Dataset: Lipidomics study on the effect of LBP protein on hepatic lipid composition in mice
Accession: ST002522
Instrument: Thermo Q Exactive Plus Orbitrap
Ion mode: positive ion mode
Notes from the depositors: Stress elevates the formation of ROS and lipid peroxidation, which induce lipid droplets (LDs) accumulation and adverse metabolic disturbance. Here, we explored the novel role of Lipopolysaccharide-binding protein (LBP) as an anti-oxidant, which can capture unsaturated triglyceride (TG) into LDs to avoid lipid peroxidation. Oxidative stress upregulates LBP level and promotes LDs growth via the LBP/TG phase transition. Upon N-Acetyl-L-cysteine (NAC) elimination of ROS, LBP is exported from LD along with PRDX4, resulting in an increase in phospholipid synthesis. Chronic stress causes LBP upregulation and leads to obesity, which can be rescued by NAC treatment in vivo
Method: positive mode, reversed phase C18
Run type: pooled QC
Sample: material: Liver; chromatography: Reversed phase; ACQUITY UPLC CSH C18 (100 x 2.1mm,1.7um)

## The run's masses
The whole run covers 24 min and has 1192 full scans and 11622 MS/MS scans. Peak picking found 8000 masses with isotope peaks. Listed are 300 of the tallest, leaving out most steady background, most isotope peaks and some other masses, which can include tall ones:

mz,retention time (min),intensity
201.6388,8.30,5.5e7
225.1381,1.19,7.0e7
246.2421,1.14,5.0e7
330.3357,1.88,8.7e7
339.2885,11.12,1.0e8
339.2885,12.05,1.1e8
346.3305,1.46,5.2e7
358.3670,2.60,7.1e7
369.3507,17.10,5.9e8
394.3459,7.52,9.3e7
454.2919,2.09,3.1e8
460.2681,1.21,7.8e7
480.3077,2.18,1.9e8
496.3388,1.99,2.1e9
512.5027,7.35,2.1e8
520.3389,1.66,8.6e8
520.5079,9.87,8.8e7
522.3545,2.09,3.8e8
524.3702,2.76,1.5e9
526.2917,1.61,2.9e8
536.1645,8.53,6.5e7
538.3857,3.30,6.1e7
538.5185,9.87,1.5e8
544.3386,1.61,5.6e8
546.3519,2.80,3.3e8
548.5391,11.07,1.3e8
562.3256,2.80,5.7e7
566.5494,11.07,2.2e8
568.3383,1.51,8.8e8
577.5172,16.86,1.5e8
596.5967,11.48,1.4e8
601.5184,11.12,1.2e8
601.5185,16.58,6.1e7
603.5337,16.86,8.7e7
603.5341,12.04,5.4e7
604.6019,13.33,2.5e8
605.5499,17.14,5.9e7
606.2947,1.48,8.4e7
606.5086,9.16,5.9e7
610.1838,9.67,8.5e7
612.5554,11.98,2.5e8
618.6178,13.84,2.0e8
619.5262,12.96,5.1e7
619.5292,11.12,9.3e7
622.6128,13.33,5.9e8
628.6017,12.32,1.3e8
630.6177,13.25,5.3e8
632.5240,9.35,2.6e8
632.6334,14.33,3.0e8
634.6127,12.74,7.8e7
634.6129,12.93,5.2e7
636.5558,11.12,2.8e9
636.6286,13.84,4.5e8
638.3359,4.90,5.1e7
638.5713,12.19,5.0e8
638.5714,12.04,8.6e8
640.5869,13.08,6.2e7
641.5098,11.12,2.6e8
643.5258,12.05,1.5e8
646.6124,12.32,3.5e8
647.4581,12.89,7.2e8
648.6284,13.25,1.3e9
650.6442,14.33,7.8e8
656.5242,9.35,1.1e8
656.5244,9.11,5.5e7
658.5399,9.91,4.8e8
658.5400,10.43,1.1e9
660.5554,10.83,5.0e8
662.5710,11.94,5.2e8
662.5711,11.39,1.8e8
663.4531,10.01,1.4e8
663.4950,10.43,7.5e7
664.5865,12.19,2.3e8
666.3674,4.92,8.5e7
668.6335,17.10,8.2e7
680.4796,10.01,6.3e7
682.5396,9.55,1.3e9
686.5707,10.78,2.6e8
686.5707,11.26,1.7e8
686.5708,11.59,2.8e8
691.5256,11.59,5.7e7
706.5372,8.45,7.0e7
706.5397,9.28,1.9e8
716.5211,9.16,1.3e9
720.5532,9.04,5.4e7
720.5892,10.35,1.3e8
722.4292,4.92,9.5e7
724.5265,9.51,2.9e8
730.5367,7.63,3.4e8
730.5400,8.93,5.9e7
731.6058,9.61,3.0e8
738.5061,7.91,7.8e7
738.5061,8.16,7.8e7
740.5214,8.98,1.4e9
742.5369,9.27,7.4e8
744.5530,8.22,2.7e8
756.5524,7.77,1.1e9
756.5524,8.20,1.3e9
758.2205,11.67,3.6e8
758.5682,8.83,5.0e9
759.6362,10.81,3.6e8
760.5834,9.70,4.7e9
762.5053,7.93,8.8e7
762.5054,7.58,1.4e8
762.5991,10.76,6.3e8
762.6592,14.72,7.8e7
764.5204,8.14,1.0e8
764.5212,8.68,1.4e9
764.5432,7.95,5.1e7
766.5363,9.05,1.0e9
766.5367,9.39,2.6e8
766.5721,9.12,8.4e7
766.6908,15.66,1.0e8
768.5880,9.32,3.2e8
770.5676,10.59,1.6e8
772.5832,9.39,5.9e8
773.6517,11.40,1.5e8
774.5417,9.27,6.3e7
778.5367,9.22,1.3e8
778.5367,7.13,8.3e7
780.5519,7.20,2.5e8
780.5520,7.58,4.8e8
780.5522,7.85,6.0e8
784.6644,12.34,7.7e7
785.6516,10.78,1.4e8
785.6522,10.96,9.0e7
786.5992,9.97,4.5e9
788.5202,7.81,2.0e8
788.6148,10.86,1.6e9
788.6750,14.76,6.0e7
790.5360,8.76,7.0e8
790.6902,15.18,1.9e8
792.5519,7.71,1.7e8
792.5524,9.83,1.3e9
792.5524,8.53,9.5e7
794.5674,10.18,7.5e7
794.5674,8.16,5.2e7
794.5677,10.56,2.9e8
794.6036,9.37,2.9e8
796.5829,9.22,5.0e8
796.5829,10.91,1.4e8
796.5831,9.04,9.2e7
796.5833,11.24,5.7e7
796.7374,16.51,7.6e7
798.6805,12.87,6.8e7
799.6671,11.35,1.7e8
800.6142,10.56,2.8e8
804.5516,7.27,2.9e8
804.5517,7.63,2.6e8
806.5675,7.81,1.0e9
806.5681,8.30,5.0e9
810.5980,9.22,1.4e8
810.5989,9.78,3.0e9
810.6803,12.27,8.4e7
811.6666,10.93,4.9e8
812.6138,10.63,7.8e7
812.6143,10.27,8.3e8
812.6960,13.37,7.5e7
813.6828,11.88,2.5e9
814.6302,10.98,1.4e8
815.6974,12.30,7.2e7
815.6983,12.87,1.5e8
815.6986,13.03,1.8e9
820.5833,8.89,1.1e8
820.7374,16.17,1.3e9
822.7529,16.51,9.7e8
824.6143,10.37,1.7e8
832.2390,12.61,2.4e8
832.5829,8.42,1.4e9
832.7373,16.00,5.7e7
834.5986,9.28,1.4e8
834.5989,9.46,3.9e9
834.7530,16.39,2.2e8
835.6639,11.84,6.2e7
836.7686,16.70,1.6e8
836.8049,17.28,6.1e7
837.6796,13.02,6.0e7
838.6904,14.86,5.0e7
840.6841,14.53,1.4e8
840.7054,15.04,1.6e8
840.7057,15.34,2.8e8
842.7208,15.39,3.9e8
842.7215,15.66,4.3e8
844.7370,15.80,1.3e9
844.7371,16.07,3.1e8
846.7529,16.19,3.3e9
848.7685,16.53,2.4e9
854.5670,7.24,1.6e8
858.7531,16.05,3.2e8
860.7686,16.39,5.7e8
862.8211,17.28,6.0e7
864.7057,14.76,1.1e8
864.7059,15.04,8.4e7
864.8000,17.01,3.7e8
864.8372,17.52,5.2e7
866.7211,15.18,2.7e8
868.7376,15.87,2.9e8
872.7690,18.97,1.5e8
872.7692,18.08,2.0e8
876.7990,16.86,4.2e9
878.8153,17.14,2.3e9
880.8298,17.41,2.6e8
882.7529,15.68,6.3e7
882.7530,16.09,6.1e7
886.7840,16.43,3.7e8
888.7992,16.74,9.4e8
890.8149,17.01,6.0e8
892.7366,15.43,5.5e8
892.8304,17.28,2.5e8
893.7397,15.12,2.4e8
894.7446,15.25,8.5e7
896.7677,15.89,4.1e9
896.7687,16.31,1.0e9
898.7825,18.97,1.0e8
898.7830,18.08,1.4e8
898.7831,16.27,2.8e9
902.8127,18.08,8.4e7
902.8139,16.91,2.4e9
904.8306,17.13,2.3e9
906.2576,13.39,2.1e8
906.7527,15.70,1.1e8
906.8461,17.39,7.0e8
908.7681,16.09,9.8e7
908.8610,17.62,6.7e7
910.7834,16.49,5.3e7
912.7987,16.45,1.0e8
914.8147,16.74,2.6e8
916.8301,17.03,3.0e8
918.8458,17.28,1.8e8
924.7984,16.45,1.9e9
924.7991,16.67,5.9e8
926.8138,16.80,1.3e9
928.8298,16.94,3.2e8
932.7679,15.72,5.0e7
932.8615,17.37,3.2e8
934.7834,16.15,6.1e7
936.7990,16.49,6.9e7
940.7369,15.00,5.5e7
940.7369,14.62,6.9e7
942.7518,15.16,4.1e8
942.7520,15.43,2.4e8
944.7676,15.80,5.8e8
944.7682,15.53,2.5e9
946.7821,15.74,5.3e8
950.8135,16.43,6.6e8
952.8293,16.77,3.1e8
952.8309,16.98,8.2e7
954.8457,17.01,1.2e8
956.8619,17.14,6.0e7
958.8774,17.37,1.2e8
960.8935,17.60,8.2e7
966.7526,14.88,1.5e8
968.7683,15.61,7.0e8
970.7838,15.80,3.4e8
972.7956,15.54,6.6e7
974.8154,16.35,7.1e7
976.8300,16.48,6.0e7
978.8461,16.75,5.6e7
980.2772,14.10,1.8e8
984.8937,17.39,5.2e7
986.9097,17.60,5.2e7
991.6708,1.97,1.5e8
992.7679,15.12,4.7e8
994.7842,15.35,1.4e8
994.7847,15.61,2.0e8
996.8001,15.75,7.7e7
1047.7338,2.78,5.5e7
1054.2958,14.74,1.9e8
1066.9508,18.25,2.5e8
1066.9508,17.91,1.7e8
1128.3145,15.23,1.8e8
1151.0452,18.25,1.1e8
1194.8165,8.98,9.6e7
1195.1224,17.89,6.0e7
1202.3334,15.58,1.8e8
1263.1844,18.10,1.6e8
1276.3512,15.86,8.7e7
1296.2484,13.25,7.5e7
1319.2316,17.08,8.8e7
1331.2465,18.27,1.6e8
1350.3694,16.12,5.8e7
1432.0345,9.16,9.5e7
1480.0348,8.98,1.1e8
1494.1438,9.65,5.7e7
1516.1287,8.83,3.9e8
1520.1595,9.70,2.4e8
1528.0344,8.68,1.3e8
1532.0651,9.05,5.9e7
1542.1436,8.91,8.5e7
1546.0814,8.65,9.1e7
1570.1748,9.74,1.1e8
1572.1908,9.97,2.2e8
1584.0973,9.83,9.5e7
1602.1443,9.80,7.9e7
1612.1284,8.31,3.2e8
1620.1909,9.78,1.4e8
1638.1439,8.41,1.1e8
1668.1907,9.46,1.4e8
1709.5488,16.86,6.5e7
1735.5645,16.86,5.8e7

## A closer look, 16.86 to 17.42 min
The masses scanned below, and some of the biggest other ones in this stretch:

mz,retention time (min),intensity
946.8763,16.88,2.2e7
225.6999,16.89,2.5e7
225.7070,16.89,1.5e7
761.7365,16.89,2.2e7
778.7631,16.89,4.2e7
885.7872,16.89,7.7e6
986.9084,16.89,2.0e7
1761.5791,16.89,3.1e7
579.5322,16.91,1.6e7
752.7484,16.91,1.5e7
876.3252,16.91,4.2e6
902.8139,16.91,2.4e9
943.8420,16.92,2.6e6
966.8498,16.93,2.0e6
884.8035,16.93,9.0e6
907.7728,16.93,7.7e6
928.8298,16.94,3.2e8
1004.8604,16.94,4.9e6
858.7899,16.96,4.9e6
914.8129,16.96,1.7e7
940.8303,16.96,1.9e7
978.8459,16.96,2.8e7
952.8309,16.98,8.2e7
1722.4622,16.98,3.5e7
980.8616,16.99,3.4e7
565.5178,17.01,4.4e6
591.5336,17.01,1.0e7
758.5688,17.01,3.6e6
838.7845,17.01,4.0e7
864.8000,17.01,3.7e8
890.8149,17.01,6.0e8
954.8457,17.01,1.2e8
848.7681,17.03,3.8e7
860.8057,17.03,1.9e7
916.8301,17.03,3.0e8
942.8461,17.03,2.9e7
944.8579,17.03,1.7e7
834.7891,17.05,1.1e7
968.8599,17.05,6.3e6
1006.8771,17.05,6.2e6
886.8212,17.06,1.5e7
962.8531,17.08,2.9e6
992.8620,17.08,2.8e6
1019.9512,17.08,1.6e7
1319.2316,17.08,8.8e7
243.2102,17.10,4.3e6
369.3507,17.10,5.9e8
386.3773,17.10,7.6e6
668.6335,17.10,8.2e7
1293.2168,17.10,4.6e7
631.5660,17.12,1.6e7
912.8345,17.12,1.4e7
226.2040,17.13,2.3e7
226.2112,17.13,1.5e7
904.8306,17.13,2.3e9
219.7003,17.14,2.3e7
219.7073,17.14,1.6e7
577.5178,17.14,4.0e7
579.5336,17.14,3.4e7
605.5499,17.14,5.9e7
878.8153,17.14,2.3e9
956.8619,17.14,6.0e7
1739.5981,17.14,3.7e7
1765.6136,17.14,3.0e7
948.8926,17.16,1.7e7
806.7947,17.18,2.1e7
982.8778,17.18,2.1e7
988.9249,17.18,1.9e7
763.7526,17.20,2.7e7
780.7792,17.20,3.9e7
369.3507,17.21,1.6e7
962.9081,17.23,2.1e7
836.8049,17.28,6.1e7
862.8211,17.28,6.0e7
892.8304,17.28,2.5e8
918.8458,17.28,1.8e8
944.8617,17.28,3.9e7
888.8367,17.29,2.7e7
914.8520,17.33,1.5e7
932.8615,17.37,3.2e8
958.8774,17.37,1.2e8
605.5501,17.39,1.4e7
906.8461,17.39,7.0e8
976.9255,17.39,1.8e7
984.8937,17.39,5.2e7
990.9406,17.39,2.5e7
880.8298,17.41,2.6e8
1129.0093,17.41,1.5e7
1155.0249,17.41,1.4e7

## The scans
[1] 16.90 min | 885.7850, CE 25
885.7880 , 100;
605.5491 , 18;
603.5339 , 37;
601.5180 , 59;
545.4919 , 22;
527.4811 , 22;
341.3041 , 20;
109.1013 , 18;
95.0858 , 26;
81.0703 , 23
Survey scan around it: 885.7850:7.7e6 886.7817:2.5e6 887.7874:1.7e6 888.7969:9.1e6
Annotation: Ion C57H105O6+, likely [M+H]+ of C57H104O6; structure open. Likely class: Glycerolipids.
Fragment ions: 81.0703 = C6H9+; 95.0858 = C7H11+; 109.1013 = C8H13+; 341.3041 = C21H41O3+; 527.4811 = C36H63O2+; 545.4919 = C36H65O3+; 601.5180 = C39H69O4+; 603.5339 = C39H71O4+; 605.5491 = C39H73O4+; 885.7880 = C57H105O6+ precursor

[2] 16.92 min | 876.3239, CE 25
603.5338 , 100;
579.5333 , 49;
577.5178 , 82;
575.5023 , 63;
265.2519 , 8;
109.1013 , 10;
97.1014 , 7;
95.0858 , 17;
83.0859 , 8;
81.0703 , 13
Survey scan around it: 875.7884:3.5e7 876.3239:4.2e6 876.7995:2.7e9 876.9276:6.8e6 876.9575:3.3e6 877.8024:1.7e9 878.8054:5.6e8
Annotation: Low-mass fragments fit 109.1013 C8H13+, 97.1014 C7H13+, 95.0858 C7H11+, 83.0859 C6H11+, 81.0703 C6H9+. The spectrum may be mixed.

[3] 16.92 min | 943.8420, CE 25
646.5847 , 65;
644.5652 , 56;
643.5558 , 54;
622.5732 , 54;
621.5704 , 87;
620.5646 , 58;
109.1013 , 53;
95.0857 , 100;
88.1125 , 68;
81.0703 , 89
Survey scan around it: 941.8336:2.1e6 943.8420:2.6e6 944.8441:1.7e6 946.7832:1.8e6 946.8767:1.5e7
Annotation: The ion is C59H111N2O6+. Another ion of the same compound would help confirm this.
Fragment ions: 81.0703 = C6H9+; 88.1125 = C5H14N+; 95.0857 = C7H11+; 109.1013 = C8H13+; 620.5646 = C39H74NO4+; 643.5558 = C41H73NO4+•; 644.5652 = C41H74NO4+

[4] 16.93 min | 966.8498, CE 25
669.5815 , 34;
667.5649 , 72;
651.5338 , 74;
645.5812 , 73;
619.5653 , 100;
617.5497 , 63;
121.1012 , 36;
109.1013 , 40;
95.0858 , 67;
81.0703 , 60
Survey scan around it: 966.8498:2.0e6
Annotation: triacylglycerol; TG 59:6; C62H108O6; [M+NH4]+.
Fragment ions: 81.0703 = C6H9+; 95.0858 = C7H11+; 109.1013 = C8H13+; 121.1012 = C9H13+; 617.5497 = C40H73O4+; 619.5653 = C40H75O4+; 645.5812 = C42H77O4+; 651.5338 = C43H71O4+; 667.5649 = C44H75O4+; 669.5815 = C44H77O4+

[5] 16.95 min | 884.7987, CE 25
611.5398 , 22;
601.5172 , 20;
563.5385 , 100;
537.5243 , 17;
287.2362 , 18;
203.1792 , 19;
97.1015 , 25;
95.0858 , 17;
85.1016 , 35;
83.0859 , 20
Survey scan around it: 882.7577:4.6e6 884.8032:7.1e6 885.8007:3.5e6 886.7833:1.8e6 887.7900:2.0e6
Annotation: Tentative composition C57H106NO5+.
Fragment ions: 83.0859 = C6H11+; 85.1016 = C6H13+; 95.0858 = C7H11+; 97.1015 = C7H13+; 203.1792 = C15H23+; 287.2362 = C20H31O+; 537.5243 = C35H69O3+; 563.5385 = C37H71O3+; 611.5398 = C41H71O3+

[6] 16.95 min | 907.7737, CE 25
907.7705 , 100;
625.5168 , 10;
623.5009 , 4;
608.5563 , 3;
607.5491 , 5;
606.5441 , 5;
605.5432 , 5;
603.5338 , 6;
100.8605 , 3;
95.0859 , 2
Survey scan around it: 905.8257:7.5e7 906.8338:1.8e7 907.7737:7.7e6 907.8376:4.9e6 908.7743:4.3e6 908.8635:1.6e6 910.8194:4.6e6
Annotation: Ion C57H104NaO6+, likely [M+Na]+ of C57H104O6; structure open. Likely class: Glycerolipids.
Fragment ions: 95.0859 = C7H11+; 608.5563 = C42H72O2+•; 623.5009 = C39H68NaO4+; 625.5168 = C39H70NaO4+; 907.7705 = C57H104NaO6+ precursor

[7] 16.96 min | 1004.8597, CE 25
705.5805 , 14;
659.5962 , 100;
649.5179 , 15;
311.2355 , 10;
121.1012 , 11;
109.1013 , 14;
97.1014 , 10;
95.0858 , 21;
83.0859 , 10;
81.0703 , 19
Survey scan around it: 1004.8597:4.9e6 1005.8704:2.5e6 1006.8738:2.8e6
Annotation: Lipid: TG 62:8 (C65H110O6, [M+NH4]+).
Fragment ions: 81.0703 = C6H9+; 83.0859 = C6H11+; 95.0858 = C7H11+; 97.1014 = C7H13+; 109.1013 = C8H13+; 121.1012 = C9H13+; 649.5179 = C43H69O4+; 659.5962 = C43H79O4+; 705.5805 = C47H77O4+

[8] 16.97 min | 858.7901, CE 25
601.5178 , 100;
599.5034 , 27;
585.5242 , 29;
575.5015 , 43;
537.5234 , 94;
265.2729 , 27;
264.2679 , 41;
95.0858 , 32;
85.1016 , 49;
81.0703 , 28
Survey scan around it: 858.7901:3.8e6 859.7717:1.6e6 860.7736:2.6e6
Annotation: The ion is C55H104NO5+. Likely class: Glycerolipids.
Fragment ions: 81.0703 = C6H9+; 85.1016 = C6H13+; 95.0858 = C7H11+; 264.2679 = C18H34N+; 537.5234 = C35H69O3+; 585.5242 = C39H69O3+; 601.5178 = C39H69O4+

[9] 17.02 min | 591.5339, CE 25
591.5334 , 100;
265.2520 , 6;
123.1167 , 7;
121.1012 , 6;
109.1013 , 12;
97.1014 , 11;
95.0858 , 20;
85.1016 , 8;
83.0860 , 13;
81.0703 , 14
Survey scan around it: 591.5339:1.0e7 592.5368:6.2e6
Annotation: The ion is C38H71O4+. Likely class: Glycerolipids.
Fragment ions: 81.0703 = C6H9+; 83.0860 = C6H11+; 85.1016 = C6H13+; 95.0858 = C7H11+; 97.1014 = C7H13+; 109.1013 = C8H13+; 121.1012 = C9H13+; 123.1167 = C9H15+; 265.2520 = C18H33O+; 591.5334 = C38H71O4+ precursor

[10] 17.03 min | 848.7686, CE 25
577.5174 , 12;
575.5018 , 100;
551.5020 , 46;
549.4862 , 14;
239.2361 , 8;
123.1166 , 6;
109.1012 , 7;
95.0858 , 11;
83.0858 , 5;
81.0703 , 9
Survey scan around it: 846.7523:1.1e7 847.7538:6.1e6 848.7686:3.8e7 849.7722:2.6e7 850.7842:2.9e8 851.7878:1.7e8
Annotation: [M+NH4]+ of TG 50:2, C53H98O6 (rule-based lipid annotation).
Fragment ions: 81.0703 = C6H9+; 83.0858 = C6H11+; 95.0858 = C7H11+; 109.1012 = C8H13+; 123.1166 = C9H15+; 551.5020 = C35H67O4+

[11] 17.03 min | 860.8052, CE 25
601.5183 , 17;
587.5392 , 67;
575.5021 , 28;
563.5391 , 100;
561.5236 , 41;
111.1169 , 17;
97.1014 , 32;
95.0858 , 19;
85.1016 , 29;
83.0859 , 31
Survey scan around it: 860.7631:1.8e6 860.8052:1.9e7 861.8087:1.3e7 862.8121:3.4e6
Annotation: [M+NH4]+ of C55H102O5. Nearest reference: TG O-52:3; the fit is partial. (ether triacylglycerol).
Fragment ions: 83.0859 = C6H11+; 97.1014 = C7H13+; 561.5236 = C37H69O3+; 563.5391 = C37H71O3+; 587.5392 = C39H71O3+

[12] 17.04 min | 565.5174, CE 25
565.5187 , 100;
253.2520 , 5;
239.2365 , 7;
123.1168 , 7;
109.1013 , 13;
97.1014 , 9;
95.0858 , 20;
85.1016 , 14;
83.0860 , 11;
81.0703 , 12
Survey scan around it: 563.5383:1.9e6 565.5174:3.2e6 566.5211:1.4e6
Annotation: The ion is C36H69O4+. Likely class: Glycerolipids.
Fragment ions: 81.0703 = C6H9+; 83.0860 = C6H11+; 85.1016 = C6H13+; 95.0858 = C7H11+; 97.1014 = C7H13+; 109.1013 = C8H13+; 123.1168 = C9H15+; 239.2365 = C16H31O+; 253.2520 = C17H33O+; 565.5187 = C36H69O4+ precursor

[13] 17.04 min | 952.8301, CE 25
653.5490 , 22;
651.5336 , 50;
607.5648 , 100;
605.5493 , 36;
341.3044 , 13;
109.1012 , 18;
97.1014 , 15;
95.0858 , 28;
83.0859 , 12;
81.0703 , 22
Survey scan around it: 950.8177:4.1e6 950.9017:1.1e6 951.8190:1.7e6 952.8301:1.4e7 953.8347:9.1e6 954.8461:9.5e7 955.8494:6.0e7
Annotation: Ion C61H110NO6+, likely [M+NH4]+ of C61H106O6; structure open. Likely class: Glycerolipids.
Fragment ions: 81.0703 = C6H9+; 83.0859 = C6H11+; 95.0858 = C7H11+; 97.1014 = C7H13+; 109.1012 = C8H13+; 341.3044 = C21H41O3+; 605.5493 = C39H73O4+; 607.5648 = C39H75O4+; 651.5336 = C43H71O4+; 653.5490 = C43H73O4+

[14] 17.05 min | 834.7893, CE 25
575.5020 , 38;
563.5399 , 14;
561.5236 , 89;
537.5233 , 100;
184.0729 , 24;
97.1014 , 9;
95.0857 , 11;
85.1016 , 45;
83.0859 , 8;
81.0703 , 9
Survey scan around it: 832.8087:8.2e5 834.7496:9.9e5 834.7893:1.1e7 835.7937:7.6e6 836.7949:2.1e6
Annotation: Ion C53H104NO5+, likely [M+NH4]+ of C53H100O5; structure open. Likely class: Glycerolipids.
Fragment ions: 81.0703 = C6H9+; 83.0859 = C6H11+; 85.1016 = C6H13+; 95.0857 = C7H11+; 97.1014 = C7H13+; 537.5233 = C35H69O3+; 561.5236 = C37H69O3+; 563.5399 = C37H71O3+

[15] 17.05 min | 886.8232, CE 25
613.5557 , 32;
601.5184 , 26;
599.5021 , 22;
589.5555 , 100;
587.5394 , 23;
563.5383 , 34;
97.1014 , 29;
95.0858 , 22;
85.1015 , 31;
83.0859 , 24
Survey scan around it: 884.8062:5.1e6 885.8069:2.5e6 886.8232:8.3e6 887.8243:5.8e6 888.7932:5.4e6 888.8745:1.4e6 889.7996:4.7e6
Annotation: Tentative composition C57H108NO5+.
Fragment ions: 83.0859 = C6H11+; 85.1015 = C6H13+; 95.0858 = C7H11+; 97.1014 = C7H13+; 563.5383 = C37H71O3+; 587.5394 = C39H71O3+; 589.5555 = C39H73O3+; 601.5184 = C39H69O4+; 613.5557 = C41H73O3+

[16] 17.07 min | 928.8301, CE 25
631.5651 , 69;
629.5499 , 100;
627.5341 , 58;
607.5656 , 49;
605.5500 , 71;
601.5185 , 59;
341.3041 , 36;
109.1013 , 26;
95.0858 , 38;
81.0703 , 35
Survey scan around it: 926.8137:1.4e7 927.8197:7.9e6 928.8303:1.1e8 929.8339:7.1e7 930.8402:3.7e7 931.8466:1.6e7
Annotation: [M+NH4]+ of TG 56:4, C59H106O6 (rule-based lipid annotation).
Fragment ions: 81.0703 = C6H9+; 95.0858 = C7H11+; 109.1013 = C8H13+; 341.3041 = C21H41O3+; 601.5185 = C39H69O4+; 605.5500 = C39H73O4+; 607.5656 = C39H75O4+; 627.5341 = C41H71O4+; 629.5499 = C41H73O4+; 631.5651 = C41H75O4+

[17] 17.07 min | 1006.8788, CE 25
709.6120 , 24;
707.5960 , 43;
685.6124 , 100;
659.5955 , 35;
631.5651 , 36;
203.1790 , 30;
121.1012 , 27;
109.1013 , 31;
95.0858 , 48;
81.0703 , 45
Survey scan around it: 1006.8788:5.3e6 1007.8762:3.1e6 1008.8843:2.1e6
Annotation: Lipid: TG 62:7 (C65H112O6, [M+NH4]+).
Fragment ions: 81.0703 = C6H9+; 95.0858 = C7H11+; 109.1013 = C8H13+; 121.1012 = C9H13+; 203.1790 = C15H23+; 631.5651 = C41H75O4+; 659.5955 = C43H79O4+; 685.6124 = C45H81O4+; 707.5960 = C47H79O4+; 709.6120 = C47H81O4+

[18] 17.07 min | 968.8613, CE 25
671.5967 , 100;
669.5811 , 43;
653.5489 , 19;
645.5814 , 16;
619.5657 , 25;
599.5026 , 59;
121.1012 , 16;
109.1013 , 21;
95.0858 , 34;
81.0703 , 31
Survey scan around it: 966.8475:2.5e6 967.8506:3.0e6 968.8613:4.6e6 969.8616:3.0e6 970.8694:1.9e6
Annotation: Ion C62H114NO6+, likely [M+NH4]+ of C62H110O6; structure open. Likely class: Glycerolipids.
Fragment ions: 81.0703 = C6H9+; 95.0858 = C7H11+; 109.1013 = C8H13+; 121.1012 = C9H13+; 599.5026 = C39H67O4+; 619.5657 = C40H75O4+; 645.5814 = C42H77O4+; 653.5489 = C43H73O4+; 669.5811 = C44H77O4+; 671.5967 = C44H79O4+

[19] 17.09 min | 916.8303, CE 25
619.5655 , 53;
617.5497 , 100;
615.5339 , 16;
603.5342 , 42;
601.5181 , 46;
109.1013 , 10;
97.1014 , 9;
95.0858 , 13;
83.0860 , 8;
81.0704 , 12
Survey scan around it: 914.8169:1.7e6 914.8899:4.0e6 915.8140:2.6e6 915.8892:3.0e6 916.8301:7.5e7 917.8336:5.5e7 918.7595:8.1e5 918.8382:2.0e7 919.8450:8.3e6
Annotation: Level 3: TG 55:3 | C58H106O6 | [M+NH4]+.
Fragment ions: 81.0704 = C6H9+; 83.0860 = C6H11+; 95.0858 = C7H11+; 97.1014 = C7H13+; 109.1013 = C8H13+; 601.5181 = C39H69O4+; 603.5342 = C39H71O4+; 615.5339 = C40H71O4+; 617.5497 = C40H73O4+; 619.5655 = C40H75O4+

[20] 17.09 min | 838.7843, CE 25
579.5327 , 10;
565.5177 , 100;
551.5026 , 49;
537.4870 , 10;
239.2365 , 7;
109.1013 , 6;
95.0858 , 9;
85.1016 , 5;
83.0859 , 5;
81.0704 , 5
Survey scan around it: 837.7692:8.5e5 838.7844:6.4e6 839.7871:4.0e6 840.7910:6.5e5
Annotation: Lipid: TG 49:0 (C52H100O6, [M+NH4]+).
Fragment ions: 81.0704 = C6H9+; 83.0859 = C6H11+; 85.1016 = C6H13+; 95.0858 = C7H11+; 109.1013 = C8H13+; 239.2365 = C16H31O+; 537.4870 = C34H65O4+; 551.5026 = C35H67O4+; 565.5177 = C36H69O4+

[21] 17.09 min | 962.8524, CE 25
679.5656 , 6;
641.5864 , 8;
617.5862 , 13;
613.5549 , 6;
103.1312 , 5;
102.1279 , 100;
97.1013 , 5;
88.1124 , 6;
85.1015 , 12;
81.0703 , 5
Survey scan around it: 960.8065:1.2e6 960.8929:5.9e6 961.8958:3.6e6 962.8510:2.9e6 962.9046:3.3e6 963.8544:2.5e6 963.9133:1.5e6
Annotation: The ion is C63H112NO5+. Another ion of the same compound would help confirm this.
Fragment ions: 81.0703 = C6H9+; 85.1015 = C6H13+; 88.1124 = C5H14N+; 97.1013 = C7H13+; 102.1279 = C6H16N+; 613.5549 = C41H73O3+; 617.5862 = C41H77O3+; 641.5864 = C43H77O3+; 679.5656 = C45H75O4+

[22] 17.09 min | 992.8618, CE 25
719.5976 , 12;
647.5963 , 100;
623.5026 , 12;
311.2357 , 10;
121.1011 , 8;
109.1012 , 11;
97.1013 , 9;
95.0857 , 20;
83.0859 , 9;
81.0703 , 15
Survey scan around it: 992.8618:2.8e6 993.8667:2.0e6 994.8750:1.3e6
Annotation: Level 3: TG 61:7 | C64H110O6 | [M+NH4]+.
Fragment ions: 81.0703 = C6H9+; 83.0859 = C6H11+; 95.0857 = C7H11+; 97.1013 = C7H13+; 109.1012 = C8H13+; 121.1011 = C9H13+; 623.5026 = C41H67O4+; 647.5963 = C42H79O4+; 719.5976 = C48H79O4+

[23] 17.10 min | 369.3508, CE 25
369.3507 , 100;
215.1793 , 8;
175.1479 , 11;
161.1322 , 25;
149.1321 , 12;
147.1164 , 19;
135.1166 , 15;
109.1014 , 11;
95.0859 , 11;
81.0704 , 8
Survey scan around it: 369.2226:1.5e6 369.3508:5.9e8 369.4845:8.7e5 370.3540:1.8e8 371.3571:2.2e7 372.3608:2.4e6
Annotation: The ion is C27H45+. Likely class: Steroids and steroid derivatives.
Fragment ions: 81.0704 = C6H9+; 95.0859 = C7H11+; 109.1014 = C8H13+; 135.1166 = C10H15+; 147.1164 = C11H15+; 149.1321 = C11H17+; 161.1322 = C12H17+; 175.1479 = C13H19+; 215.1793 = C16H23+; 369.3507 = C27H45+ precursor

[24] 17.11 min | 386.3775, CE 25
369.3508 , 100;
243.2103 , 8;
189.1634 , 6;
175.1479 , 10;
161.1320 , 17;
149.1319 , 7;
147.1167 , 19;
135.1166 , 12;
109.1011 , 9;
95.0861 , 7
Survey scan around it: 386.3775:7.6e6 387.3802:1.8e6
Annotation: The ion is C27H48N+. Likely class: Steroids and steroid derivatives.
Fragment ions: 95.0861 = C7H11+; 109.1011 = C8H13+; 135.1166 = C10H15+; 147.1167 = C11H15+; 149.1319 = C11H17+; 161.1320 = C12H17+; 175.1479 = C13H19+; 189.1634 = C14H21+; 243.2103 = C18H27+; 369.3508 = C27H45+ (NH3 lost)

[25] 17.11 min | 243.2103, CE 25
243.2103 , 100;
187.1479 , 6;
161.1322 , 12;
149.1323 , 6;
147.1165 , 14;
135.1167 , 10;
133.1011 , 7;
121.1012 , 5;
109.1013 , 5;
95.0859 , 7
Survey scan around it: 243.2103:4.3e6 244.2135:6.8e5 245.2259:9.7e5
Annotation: The ion is C18H27+.
Fragment ions: 95.0859 = C7H11+; 109.1013 = C8H13+; 121.1012 = C9H13+; 133.1011 = C10H13+; 135.1167 = C10H15+; 147.1165 = C11H15+ (C7H12 lost); 149.1323 = C11H17+ (C7H10 lost); 161.1322 = C12H17+ (C6H10 lost); 187.1479 = C14H19+ (C4H8 lost); 243.2103 = C18H27+ precursor

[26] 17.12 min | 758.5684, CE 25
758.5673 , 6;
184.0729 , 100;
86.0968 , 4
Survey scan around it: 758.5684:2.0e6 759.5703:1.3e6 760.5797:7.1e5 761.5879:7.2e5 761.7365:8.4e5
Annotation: Lipid PC 34:2 (C42H80NO8P, [M+H]+); chains and positions are not fixed.
Fragment ions: 86.0968 = C5H12N+; 184.0729 = C5H15NO4P+; 758.5673 = C42H81NO8P+ precursor

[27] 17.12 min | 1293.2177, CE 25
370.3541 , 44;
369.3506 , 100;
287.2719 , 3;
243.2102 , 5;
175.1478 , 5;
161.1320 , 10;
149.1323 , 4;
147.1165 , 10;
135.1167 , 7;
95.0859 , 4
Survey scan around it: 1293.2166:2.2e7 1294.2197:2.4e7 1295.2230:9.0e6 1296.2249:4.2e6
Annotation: Low-mass fragments fit 147.1165 C11H15+, 135.1167 C10H15+.

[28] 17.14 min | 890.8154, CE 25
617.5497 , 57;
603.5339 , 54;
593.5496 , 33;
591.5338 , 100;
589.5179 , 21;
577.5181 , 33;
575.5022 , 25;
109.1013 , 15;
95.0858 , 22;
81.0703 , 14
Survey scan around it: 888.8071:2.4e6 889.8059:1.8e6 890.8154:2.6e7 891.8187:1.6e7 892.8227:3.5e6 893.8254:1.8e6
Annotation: Level 3: TG 53:2 | C56H104O6 | [M+NH4]+.
Fragment ions: 81.0703 = C6H9+; 95.0858 = C7H11+; 109.1013 = C8H13+; 575.5022 = C37H67O4+; 577.5181 = C37H69O4+; 589.5179 = C38H69O4+; 591.5338 = C38H71O4+; 593.5496 = C38H73O4+; 603.5339 = C39H71O4+; 617.5497 = C40H73O4+

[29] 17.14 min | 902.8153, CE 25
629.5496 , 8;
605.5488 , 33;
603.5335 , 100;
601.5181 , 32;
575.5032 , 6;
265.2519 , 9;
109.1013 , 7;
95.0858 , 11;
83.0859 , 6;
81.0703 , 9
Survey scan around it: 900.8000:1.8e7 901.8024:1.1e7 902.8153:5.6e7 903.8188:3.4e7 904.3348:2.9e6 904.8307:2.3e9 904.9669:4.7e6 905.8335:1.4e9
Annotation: This mass peaks at the same time as that of scan 1, and together they fit one molecule, C57H104O6, as [M+H]+ there and [M+NH4]+ here. triacylglycerol; TG 54:3; C57H104O6; [M+NH4]+.
Fragment ions: 81.0703 = C6H9+; 83.0859 = C6H11+; 95.0858 = C7H11+; 109.1013 = C8H13+; 265.2519 = C18H33O+; 575.5032 = C37H67O4+; 601.5181 = C39H69O4+; 603.5335 = C39H71O4+; 605.5488 = C39H73O4+; 629.5496 = C41H73O4+

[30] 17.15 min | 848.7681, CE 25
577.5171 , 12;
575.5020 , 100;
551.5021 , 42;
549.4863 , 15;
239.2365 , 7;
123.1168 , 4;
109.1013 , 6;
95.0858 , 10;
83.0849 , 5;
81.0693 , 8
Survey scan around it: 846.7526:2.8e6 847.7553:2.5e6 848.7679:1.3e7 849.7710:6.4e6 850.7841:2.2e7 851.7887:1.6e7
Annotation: triacylglycerol; TG 50:2; C53H98O6; [M+NH4]+.
Fragment ions: 81.0693 = C6H9+; 83.0849 = C6H11+; 95.0858 = C7H11+; 109.1013 = C8H13+; 123.1168 = C9H15+; 239.2365 = C16H31O+; 549.4863 = C35H65O4+; 551.5021 = C35H67O4+; 575.5020 = C37H67O4+

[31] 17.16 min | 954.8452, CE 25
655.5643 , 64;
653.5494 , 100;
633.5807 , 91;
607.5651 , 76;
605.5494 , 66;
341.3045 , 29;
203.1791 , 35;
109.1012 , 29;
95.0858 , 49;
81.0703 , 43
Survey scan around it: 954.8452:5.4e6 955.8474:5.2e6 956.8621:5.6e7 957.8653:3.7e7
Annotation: Ion C61H112NO6+, likely [M+NH4]+ of C61H108O6; structure open. Likely class: Glycerolipids.
Fragment ions: 81.0703 = C6H9+; 95.0858 = C7H11+; 109.1012 = C8H13+; 203.1791 = C15H23+; 341.3045 = C21H41O3+; 605.5494 = C39H73O4+; 607.5651 = C39H75O4+; 633.5807 = C41H77O4+; 653.5494 = C43H73O4+; 655.5643 = C43H75O4+

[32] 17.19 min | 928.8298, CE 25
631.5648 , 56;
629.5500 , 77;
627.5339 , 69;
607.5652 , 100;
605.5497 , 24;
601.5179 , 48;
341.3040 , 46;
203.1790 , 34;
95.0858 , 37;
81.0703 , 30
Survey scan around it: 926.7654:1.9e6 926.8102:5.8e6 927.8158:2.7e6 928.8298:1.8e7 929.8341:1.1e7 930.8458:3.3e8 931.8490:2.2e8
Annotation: Lipid: TG 56:4 (C59H106O6, [M+NH4]+).
Fragment ions: 81.0703 = C6H9+; 95.0858 = C7H11+; 203.1790 = C15H23+; 601.5179 = C39H69O4+; 605.5497 = C39H73O4+; 607.5652 = C39H75O4+; 627.5339 = C41H71O4+; 629.5500 = C41H73O4+; 631.5648 = C41H75O4+

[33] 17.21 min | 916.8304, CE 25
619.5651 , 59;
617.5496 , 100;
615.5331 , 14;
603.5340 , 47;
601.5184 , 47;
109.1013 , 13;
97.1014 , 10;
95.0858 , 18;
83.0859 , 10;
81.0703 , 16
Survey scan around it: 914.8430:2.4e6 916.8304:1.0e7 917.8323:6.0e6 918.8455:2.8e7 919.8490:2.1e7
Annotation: Level 3: TG 55:3 | C58H106O6 | [M+NH4]+.
Fragment ions: 81.0703 = C6H9+; 83.0859 = C6H11+; 95.0858 = C7H11+; 97.1014 = C7H13+; 109.1013 = C8H13+; 601.5184 = C39H69O4+; 603.5340 = C39H71O4+; 615.5331 = C40H71O4+; 617.5496 = C40H73O4+; 619.5651 = C40H75O4+

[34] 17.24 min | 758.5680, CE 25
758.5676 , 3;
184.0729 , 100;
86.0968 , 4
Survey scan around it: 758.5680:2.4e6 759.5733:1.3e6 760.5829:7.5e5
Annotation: Lipid PC 34:2 (C42H80NO8P, [M+H]+); chains and positions are not fixed.
Fragment ions: 184.0729 = C5H15NO4P+; 758.5676 = C42H81NO8P+ precursor

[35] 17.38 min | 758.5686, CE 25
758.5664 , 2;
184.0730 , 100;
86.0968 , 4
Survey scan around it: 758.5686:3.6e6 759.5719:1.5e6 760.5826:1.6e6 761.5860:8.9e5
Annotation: Lipid PC 34:2 (C42H80NO8P, [M+H]+); chains and positions are not fixed.
Fragment ions: 184.0730 = C5H15NO4P+; 758.5664 = C42H81NO8P+ precursor

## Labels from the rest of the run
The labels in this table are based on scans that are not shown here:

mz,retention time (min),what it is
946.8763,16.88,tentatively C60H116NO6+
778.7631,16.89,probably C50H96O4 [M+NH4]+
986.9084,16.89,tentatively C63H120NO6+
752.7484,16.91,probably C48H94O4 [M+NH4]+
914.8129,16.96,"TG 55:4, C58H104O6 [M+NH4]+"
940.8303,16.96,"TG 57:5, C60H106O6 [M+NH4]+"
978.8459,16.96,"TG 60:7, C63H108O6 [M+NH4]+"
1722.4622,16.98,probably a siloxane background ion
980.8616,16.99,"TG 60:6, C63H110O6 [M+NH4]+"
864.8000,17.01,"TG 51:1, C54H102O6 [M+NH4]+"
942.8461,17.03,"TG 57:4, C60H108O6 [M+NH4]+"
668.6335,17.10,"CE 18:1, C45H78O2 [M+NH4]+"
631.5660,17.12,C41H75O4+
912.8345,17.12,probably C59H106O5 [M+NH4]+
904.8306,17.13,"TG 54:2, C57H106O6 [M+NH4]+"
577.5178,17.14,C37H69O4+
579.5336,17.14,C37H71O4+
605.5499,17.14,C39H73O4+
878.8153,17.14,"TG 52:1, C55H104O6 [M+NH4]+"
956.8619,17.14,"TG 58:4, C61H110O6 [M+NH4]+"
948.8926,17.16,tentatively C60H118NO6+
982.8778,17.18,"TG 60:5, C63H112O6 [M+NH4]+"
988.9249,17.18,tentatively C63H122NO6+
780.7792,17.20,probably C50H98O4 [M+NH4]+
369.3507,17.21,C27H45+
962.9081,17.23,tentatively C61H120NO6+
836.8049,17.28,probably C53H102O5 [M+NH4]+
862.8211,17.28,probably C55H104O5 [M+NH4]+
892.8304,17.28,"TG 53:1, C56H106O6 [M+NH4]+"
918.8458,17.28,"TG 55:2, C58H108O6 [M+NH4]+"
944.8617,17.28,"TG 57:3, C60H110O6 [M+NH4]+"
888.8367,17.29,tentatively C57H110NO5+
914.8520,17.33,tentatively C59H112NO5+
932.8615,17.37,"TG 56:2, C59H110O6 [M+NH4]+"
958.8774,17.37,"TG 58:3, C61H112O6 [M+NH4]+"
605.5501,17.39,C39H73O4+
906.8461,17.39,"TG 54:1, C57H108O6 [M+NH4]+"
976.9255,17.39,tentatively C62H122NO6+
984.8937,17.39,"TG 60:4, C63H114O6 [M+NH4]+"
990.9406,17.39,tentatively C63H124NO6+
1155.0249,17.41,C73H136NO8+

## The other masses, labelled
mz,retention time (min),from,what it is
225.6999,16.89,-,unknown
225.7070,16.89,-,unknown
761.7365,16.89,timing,probably [M+H]+ of the molecule that gives 778.7631 (C50H96O4)
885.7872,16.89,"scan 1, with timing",probably [M+H]+ of the molecule that gives 902.8139 (TG 54:3)
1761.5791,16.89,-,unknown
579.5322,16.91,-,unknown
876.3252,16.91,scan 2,unknown
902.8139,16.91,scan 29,"TG 54:3, C57H104O6 [M+NH4]+"
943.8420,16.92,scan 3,probably C59H111N2O6+
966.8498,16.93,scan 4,"TG 59:6, C62H108O6 [M+NH4]+"
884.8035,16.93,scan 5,tentatively C57H106NO5+
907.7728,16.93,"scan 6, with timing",probably [M+Na]+ of the molecule that gives 902.8139 (TG 54:3)
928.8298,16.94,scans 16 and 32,"TG 56:4, C59H106O6 [M+NH4]+"
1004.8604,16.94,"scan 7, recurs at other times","TG 62:8, C65H110O6 [M+NH4]+ (perhaps background, or a peak's tail)"
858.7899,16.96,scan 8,C55H104NO5+
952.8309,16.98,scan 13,probably C61H106O6 [M+NH4]+
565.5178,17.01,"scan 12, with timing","C36H69O4+, probably an in-source fragment of the molecule that gives 838.7845 (TG 49:0)"
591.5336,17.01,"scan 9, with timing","C38H71O4+, probably an in-source fragment of the molecule that gives 890.8149 (TG 53:2)"
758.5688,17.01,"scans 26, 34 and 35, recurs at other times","PC 34:2, C42H80NO8P [M+H]+ (perhaps background, or a peak's tail)"
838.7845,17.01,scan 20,"TG 49:0, C52H100O6 [M+NH4]+"
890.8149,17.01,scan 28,"TG 53:2, C56H104O6 [M+NH4]+"
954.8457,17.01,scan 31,probably C61H108O6 [M+NH4]+
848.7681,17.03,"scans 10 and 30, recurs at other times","TG 50:2, C53H98O6 [M+NH4]+ (perhaps background, or a peak's tail)"
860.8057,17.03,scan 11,"tentatively TG O-52:3 or an isomer, C55H102O5 [M+NH4]+"
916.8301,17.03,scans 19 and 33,"TG 55:3, C58H106O6 [M+NH4]+"
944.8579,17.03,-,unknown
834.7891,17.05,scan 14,probably C53H100O5 [M+NH4]+
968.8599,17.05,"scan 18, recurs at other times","probably C62H110O6 [M+NH4]+ (perhaps background, or a peak's tail)"
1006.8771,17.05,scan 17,"TG 62:7, C65H112O6 [M+NH4]+"
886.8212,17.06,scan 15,tentatively C57H108NO5+
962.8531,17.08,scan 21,probably C63H112NO5+
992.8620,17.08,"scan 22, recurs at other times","TG 61:7, C64H110O6 [M+NH4]+ (perhaps background, or a peak's tail)"
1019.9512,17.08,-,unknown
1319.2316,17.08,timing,probably [2M+NH4]+ of the molecule that gives 668.6335 (CE 18:1)
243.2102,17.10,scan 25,C18H27+
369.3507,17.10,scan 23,C27H45+
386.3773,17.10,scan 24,C27H48N+
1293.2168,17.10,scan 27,unknown
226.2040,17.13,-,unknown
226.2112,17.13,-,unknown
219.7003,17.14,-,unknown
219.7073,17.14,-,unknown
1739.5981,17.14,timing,probably [2M+NH4]+ of the molecule that gives 878.8153 (TG 52:1)
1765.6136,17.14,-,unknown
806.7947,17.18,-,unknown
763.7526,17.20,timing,probably [M+H]+ of the molecule that gives 780.7792 (C50H98O4)
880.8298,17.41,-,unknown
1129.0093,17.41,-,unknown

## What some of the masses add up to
- At 16.89 min, 2 masses probably come from one molecule, C50H96O4: 778.7631 [M+NH4]+ and 761.7365 [M+H]+.
- At 16.91 min, 3 masses probably come from one molecule, TG 54:3 (C57H104O6): 902.8139 [M+NH4]+, 885.7872 [M+H]+ and 907.7728 [M+Na]+.
- At 17.01 min, 2 masses probably come from one molecule, TG 53:2 (C56H104O6): 890.8149 [M+NH4]+ and 591.5336 fragment.
- At 17.01 min, 2 masses probably come from one molecule, TG 49:0 (C52H100O6): 838.7845 [M+NH4]+ and 565.5178 fragment.
- At 17.10 min, 2 masses probably come from one molecule, CE 18:1 (C45H78O2): 668.6335 [M+NH4]+ and 1319.2316 [2M+NH4]+.
- At 17.14 min, 2 masses probably come from one molecule, TG 52:1 (C55H104O6): 878.8153 [M+NH4]+ and 1739.5981 [2M+NH4]+.
- At 17.20 min, 2 masses probably come from one molecule, C50H98O4: 780.7792 [M+NH4]+ and 763.7526 [M+H]+.